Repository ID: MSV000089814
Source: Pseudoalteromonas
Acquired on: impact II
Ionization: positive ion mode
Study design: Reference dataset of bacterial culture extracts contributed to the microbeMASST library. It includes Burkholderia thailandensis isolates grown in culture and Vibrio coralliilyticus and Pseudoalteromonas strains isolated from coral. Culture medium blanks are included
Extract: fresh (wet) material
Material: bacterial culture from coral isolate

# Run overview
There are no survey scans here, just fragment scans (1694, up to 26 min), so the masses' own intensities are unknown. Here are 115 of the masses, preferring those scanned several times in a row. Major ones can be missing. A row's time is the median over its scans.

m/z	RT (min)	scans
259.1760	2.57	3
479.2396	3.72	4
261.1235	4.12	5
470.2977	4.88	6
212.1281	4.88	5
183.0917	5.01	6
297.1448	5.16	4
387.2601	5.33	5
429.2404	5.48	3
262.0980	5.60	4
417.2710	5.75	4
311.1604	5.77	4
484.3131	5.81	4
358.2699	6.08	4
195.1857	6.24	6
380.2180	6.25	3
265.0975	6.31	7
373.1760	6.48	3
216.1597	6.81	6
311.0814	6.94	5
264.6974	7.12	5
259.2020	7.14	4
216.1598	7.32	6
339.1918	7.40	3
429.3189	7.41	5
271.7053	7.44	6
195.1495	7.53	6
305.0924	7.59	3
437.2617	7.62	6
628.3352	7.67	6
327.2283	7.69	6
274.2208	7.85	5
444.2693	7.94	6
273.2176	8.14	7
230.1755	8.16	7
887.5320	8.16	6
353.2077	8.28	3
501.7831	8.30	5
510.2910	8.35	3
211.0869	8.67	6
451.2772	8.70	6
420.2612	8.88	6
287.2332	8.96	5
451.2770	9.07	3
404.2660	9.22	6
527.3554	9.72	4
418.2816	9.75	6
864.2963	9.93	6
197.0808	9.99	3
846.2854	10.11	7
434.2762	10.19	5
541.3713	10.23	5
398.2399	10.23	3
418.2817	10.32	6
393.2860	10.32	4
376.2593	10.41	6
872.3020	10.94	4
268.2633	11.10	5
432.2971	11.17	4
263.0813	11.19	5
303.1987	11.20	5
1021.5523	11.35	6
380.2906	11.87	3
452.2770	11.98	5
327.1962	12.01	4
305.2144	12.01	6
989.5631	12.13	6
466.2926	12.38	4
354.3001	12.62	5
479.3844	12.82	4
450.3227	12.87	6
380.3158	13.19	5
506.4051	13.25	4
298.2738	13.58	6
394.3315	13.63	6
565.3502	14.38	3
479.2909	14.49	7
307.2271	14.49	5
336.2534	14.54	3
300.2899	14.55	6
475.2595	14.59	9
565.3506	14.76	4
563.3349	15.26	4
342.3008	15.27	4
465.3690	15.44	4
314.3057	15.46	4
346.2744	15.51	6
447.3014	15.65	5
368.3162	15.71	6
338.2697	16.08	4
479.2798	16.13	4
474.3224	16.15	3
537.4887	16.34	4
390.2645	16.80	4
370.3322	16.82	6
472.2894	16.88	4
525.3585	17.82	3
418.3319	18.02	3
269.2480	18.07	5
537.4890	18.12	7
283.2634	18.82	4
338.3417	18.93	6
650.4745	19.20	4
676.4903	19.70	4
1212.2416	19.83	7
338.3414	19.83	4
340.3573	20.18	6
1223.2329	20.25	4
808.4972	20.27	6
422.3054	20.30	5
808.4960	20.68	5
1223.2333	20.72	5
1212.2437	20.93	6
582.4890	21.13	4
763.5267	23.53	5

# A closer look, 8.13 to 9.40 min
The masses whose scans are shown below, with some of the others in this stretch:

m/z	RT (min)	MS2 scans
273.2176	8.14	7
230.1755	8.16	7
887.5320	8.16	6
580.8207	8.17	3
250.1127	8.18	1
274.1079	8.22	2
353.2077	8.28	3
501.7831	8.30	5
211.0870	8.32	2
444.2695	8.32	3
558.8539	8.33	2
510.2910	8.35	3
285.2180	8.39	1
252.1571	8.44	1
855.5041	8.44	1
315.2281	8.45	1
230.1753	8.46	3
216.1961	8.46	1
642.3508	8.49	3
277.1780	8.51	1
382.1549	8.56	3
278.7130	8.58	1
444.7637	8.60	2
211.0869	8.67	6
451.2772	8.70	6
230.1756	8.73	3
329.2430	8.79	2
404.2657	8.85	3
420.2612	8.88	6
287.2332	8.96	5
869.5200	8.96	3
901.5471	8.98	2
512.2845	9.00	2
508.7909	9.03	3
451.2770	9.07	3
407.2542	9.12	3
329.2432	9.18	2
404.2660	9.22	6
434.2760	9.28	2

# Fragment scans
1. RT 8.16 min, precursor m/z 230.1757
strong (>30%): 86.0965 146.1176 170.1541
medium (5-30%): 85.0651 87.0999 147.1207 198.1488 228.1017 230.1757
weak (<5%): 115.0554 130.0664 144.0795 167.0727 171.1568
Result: Ion C12H24NO3+, likely [M+H]+ of C12H23NO3; structure open. (p = 0.98). Likely class: Carboxylic acids and derivatives.
Structure candidates for C12H23NO3 [M+H]+, most likely first: methyl 4-methyl-2-(pentanoylamino)pentanoate, CCCCC(=O)NC(CC(C)C)C(=O)OC: 0.10; none of these: 0.90
Assigned peaks: 230.1757 C12H24NO3+ precursor; 198.1488 C11H20NO2+ loss of CH4O; 170.1541 C10H20NO+ loss of C2H4O2; 146.1176 C7H16NO2+ loss of C5H8O; 86.0965 C5H12N+ loss of C7H12O3; 85.0651 C5H9O+ loss of C7H15NO2

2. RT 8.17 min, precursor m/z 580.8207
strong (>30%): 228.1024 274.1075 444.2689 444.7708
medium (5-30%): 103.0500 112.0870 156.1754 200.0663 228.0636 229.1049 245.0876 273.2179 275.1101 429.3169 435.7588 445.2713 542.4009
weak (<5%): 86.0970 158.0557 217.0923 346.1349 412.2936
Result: Fragments with one fitting formula: 112.0870 C5H10N3+, 103.0500 C3H7N2O2+.

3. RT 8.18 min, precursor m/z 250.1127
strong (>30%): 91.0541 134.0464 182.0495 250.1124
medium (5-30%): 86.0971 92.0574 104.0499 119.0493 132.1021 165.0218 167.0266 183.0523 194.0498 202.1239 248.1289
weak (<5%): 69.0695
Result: Ion C11H16N5S+, likely [M+H]+ of C11H15N5S; structure open. A better scan would help confirm this. (p = 0.80).
Structure candidates for C11H15N5S [M+H]+, most likely first: N-(3-methylbut-2-enyl)-2-methylsulfanyl-7H-purin-6-amine, CSc1nc(NCC=C(C)C)c2[nH]cnc2n1: 0.24; none of these: 0.76
Assigned peaks: 250.1124 C11H16N5S+ precursor; 194.0498 C7H8N5S+ loss of C4H8; 182.0495 C6H8N5S+ loss of C5H8; 134.0464 C5H4N5+ loss of C6H12S; 104.0499 C7H6N+ loss of C4H10N4S; 91.0541 C7H7+ loss of C4H9N5S; 86.0971 C5H12N+ loss of C6H4N4S; 69.0695 C5H9+ loss of C6H7N5S

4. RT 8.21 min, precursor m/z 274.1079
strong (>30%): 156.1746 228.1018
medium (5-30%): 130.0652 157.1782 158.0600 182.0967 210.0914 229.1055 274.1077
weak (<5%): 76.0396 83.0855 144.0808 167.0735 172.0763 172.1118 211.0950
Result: Ion C15H16NO4+, likely [M+H]+ of C15H15NO4; structure open. (p = 0.96).
Assigned peaks: 274.1077 C15H16NO4+ precursor; 228.1018 C14H14NO2+ loss of CH2O2; 210.0914 C14H12NO+ loss of CH2O2 + H2O; 182.0967 C13H12N+ loss of C2H4O4; 158.0600 C10H8NO+ loss of C5H8O3; 130.0652 C9H8N+ loss of C6H8O4; 83.0855 C6H11+ loss of C9H5NO4; 76.0396 C2H6NO2+ loss of C13H10O2

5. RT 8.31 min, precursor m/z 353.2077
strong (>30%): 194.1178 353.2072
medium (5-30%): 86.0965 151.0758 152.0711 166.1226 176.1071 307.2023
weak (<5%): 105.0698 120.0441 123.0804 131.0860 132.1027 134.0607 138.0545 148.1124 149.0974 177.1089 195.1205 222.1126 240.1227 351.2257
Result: Ion C18H29N2O5+, likely [M+H]+ of C18H28N2O5; structure open. (p = 0.81).
Assigned peaks: 353.2072 C18H29N2O5+ precursor; 307.2023 C17H27N2O3+ loss of CH2O2; 240.1227 C12H18NO4+ loss of C6H11NO; 222.1126 C12H16NO3+ loss of C6H13NO2; 194.1178 C11H16NO2+ loss of C7H13NO3; 176.1071 C11H14NO+ loss of C7H15NO4; 166.1226 C10H16NO+ loss of C8H13NO4; 152.0711 C8H10NO2+; 151.0758 C9H11O2+; 148.1124 C10H14N+; 138.0545 C7H8NO2+; 134.0607 C8H8NO+; 132.1027 C6H14NO2+; 131.0860 C10H11+; 123.0804 C8H11O+; 120.0441 C7H6NO+; 105.0698 C8H9+; 86.0965 C5H12N+

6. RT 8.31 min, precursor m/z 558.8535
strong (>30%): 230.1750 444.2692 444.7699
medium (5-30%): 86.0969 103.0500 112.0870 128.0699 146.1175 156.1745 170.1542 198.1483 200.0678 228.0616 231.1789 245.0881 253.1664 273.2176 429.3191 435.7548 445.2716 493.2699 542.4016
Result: Fragments with one fitting formula: 170.1542 C10H20NO+, 156.1745 C10H22N+, 146.1175 C7H16NO2+, 112.0870 C5H10N3+, 103.0500 C3H7N2O2+, 86.0969 C5H12N+. Often a marker: 86.0969 (leucine or isoleucine immonium); isomers are possible.

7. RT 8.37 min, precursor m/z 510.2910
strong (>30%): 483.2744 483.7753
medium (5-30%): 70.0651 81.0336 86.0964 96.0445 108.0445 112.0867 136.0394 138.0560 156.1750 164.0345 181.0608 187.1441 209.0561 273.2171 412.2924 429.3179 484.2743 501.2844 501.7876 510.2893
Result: Fragments with one fitting formula: 156.1750 C10H22N+, 112.0867 C5H10N3+, 108.0445 C6H6NO+, 96.0445 C5H6NO+, 86.0964 C5H12N+, 81.0336 C5H5O+, 70.0651 C4H8N+.

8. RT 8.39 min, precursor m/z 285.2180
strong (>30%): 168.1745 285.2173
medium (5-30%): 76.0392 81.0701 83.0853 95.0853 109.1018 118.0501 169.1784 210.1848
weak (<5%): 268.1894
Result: Ion C15H29N2O3+, likely [M+H]+ of C15H28N2O3; structure open. (p = 0.92).
Assigned peaks: 285.2173 C15H29N2O3+ precursor; 268.1894 C15H26NO3+ loss of NH3; 210.1848 C13H24NO+ loss of C2H5NO2; 168.1745 C11H22N+ loss of C4H7NO3; 118.0501 C4H8NO3+ loss of C11H21N; 109.1018 C8H13+ loss of C7H16N2O3; 95.0853 C7H11+ loss of C8H18N2O3; 83.0853 C6H11+; 81.0701 C6H9+; 76.0392 C2H6NO2+

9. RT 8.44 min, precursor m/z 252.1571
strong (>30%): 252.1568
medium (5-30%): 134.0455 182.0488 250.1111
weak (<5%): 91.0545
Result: Ion formula C12H23NNaO3+; adduct and structure open. This ion alone may not settle the call.

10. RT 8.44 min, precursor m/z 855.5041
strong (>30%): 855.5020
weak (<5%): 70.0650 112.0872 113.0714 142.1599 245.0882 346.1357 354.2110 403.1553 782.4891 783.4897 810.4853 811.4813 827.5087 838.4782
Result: Neutral losses: NH3 to 838.4782, CO to 827.5087. Fragments with one fitting formula: 113.0714 C5H9N2O+, 70.0650 C4H8N+. Often a marker: 70.0650 (proline immonium); isomers are possible.

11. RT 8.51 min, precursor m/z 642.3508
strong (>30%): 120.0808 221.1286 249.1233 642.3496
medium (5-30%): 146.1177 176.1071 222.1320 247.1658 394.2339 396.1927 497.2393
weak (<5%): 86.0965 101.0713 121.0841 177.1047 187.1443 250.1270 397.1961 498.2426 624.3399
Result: Ion C33H48N5O8+, likely [M+H]+ of C33H47N5O8; structure open. (p = 0.99).
Assigned peaks: 642.3496 C33H48N5O8+ precursor; 624.3399 C33H46N5O7+ loss of H2O; 497.2393 C26H33N4O6+ loss of C7H15NO2; 396.1927 C22H26N3O4+; 394.2339 C20H32N3O5+; 249.1233 C13H17N2O3+; 247.1658 C11H23N2O4+; 221.1286 C12H17N2O2+; 187.1443 C9H19N2O2+; 176.1071 C11H14NO+; 146.1177 C7H16NO2+; 120.0808 C8H10N+; 101.0713 C4H9N2O+; 86.0965 C5H12N+

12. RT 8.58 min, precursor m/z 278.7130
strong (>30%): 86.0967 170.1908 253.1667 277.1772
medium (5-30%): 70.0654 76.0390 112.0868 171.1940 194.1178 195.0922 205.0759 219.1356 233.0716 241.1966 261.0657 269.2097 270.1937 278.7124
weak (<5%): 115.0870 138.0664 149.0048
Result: Fragments with one fitting formula: 76.0390 C2H6NO2+, 70.0654 C4H8N+. Often a marker: 70.0654 (proline immonium); isomers are possible.

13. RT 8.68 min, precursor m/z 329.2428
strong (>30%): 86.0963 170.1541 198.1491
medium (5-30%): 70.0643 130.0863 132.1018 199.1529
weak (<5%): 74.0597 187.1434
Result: Ion C17H33N2O4+, likely [M+H]+ of C17H32N2O4; structure open. (p = 0.99). Likely class: Carboxylic acids and derivatives.
Assigned peaks: 198.1491 C11H20NO2+ loss of C6H13NO2; 187.1434 C9H19N2O2+ loss of C8H14O2; 170.1541 C10H20NO+ loss of C7H13NO3; 132.1018 C6H14NO2+ loss of C11H19NO2; 130.0863 C6H12NO2+ loss of C11H21NO2; 86.0963 C5H12N+; 74.0597 C3H8NO+; 70.0643 C4H8N+

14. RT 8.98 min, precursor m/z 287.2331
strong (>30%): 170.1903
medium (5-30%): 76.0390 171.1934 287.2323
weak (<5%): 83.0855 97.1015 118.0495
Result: Ion formula C15H31N2O3+; adduct and structure open. (p = 1.00). Likely class: Carboxylic acids and derivatives.
Assigned peaks: 287.2323 C15H31N2O3+ precursor; 170.1903 C11H24N+ loss of C4H7NO3; 83.0855 C6H11+; 76.0390 C2H6NO2+

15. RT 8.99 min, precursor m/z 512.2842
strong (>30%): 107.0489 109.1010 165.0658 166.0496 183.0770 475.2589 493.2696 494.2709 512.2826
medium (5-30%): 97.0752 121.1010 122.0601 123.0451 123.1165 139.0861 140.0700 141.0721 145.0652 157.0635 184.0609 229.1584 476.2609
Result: Ion C29H39N2O6+, likely [M+H]+ of C29H38N2O6; structure open. What was isolated is the M+1 isotope of that ion. (p = 0.72)

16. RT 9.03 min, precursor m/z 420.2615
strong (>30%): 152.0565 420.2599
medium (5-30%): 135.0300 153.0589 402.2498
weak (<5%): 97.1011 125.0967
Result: Ion C21H34N5O4+, likely [M+H]+ of C21H33N5O4; structure open. (p = 0.92). Likely class: Imidazopyrimidines.
Structure candidates for C21H33N5O4 [M+H]+, most likely first: O=C(O)CCCCCCCCCCCCCCC(=O)Nc1nc2[nH]cnc2c(=O)[nH]1 (in silico): 0.23; none of these: 0.77
Assigned peaks: 420.2599 C21H34N5O4+ precursor; 402.2498 C21H32N5O3+ loss of H2O; 152.0565 C5H6N5O+; 135.0300 C5H3N4O+

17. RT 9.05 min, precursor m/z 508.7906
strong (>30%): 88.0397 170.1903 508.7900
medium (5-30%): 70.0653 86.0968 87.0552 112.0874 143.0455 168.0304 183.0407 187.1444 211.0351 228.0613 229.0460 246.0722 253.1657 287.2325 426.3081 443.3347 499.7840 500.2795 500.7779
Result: Fragments with one fitting formula: 170.1903 C11H24N+, 143.0455 C5H7N2O3+, 88.0397 C3H6NO2+, 87.0552 C3H7N2O+, 86.0968 C5H12N+, 70.0653 C4H8N+. Often a marker: 86.0968 (leucine or isoleucine immonium), 70.0653 (proline immonium); isomers are possible.

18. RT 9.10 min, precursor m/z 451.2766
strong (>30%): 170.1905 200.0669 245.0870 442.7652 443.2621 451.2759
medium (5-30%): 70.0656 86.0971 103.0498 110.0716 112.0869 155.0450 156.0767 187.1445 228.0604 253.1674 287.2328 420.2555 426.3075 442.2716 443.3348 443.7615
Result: Fragments with one fitting formula: 170.1905 C11H24N+, 156.0767 C6H10N3O2+, 155.0450 C6H7N2O3+, 112.0869 C5H10N3+, 103.0498 C3H7N2O2+, 86.0971 C5H12N+, 70.0656 C4H8N+. Often a marker: 86.0971 (leucine or isoleucine immonium), 70.0656 (proline immonium); isomers are possible.

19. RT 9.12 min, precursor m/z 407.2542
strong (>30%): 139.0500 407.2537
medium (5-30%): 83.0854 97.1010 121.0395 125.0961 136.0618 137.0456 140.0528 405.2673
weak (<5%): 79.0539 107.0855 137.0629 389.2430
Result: Ion C22H35N2O5+, likely [M+H]+ of C22H34N2O5; structure open. (p = 0.84).
Assigned peaks: 407.2537 C22H35N2O5+ precursor; 139.0500 C6H7N2O2+; 125.0961 C8H13O+; 121.0395 C6H5N2O+; 107.0855 C8H11+; 97.1010 C7H13+; 83.0854 C6H11+

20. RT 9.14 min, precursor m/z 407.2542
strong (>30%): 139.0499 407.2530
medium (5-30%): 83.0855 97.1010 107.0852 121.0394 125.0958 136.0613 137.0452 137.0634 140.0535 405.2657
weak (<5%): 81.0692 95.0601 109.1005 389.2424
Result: Ion C22H35N2O5+, likely [M+H]+ of C22H34N2O5; structure open. (p = 0.84).
Assigned peaks: 407.2530 C22H35N2O5+ precursor; 139.0499 C6H7N2O2+; 137.0452 C4H9O5+; 136.0613 C4H10NO4+; 125.0958 C8H13O+; 121.0394 C6H5N2O+; 107.0852 C8H11+; 97.1010 C7H13+; 83.0855 C6H11+

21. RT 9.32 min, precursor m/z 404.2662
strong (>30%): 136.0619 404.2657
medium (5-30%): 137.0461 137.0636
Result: Ion C21H34N5O3+, likely [M+H]+ of C21H33N5O3; structure open. (p = 0.98).
Structure candidates for C21H33N5O3 [M+H]+, most likely first: O=C(O)CCCCCCCCCCCCCCC(=O)Nc1ncnc2nc[nH]c12 (in silico): 0.20; none of these: 0.80
Assigned peaks: 404.2657 C21H34N5O3+ precursor; 137.0461 C5H5N4O+; 136.0619 C5H6N5+

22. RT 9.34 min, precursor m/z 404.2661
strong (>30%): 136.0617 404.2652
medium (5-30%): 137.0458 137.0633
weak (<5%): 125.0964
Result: Ion C21H34N5O3+, likely [M+H]+ of C21H33N5O3; structure open. (p = 0.99). Likely class: Imidazopyrimidines.
Structure candidates for C21H33N5O3 [M+H]+, most likely first: O=C(O)CCCCCCCCCCCCCCC(=O)Nc1ncnc2nc[nH]c12 (in silico): 0.20; none of these: 0.80
Assigned peaks: 404.2652 C21H34N5O3+ precursor; 137.0458 C5H5N4O+; 136.0617 C5H6N5+

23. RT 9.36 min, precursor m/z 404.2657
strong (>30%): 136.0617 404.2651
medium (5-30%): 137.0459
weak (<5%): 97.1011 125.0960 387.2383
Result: Ion C21H34N5O3+, likely [M+H]+ of C21H33N5O3; structure open. (p = 0.99).
Structure candidates for C21H33N5O3 [M+H]+, most likely first: O=C(O)CCCCCCCCCCCCCCC(=O)Nc1ncnc2nc[nH]c12 (in silico): 0.20; none of these: 0.80
Assigned peaks: 404.2651 C21H34N5O3+ precursor; 137.0459 C5H5N4O+; 136.0617 C5H6N5+

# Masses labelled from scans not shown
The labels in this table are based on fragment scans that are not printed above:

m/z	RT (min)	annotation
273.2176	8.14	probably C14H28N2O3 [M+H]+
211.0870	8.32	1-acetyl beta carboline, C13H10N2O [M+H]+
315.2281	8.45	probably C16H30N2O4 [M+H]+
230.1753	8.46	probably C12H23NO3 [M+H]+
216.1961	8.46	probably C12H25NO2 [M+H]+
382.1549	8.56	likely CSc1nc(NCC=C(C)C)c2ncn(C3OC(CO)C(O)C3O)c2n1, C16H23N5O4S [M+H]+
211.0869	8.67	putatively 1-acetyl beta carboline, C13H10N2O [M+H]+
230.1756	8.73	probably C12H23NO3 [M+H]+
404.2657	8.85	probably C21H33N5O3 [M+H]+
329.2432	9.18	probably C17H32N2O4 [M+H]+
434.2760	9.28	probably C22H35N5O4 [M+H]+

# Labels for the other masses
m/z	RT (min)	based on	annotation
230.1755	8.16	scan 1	probably C12H23NO3 [M+H]+
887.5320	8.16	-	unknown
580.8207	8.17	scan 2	unknown
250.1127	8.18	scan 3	probably C11H15N5S [M+H]+
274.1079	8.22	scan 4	probably C15H15NO4 [M+H]+
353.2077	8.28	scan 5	probably C18H28N2O5 [M+H]+
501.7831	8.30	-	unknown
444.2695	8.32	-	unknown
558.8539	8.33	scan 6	unknown
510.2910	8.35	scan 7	unknown
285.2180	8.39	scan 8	probably C15H28N2O3 [M+H]+
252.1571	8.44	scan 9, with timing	probably [M+Na]+ of the molecule that gives 230.1753 (C12H23NO3)
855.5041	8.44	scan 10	unknown
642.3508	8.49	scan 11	probably C33H47N5O8 [M+H]+
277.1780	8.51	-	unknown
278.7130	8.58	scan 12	unknown
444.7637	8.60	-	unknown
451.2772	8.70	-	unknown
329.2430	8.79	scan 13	probably C17H32N2O4 [M+H]+
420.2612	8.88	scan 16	probably C21H33N5O4 [M+H]+
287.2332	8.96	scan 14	C15H31N2O3+
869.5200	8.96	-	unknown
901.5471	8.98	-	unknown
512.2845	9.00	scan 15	perhaps an isotope peak of C29H39N2O6+
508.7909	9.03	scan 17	unknown
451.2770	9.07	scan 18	unknown
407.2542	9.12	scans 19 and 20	probably C22H34N2O5 [M+H]+
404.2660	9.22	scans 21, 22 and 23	probably C21H33N5O3 [M+H]+

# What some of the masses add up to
- At 8.46 min, 2 masses probably come from one molecule, C12H23NO3: 230.1753 [M+H]+ and 252.1571 [M+Na]+.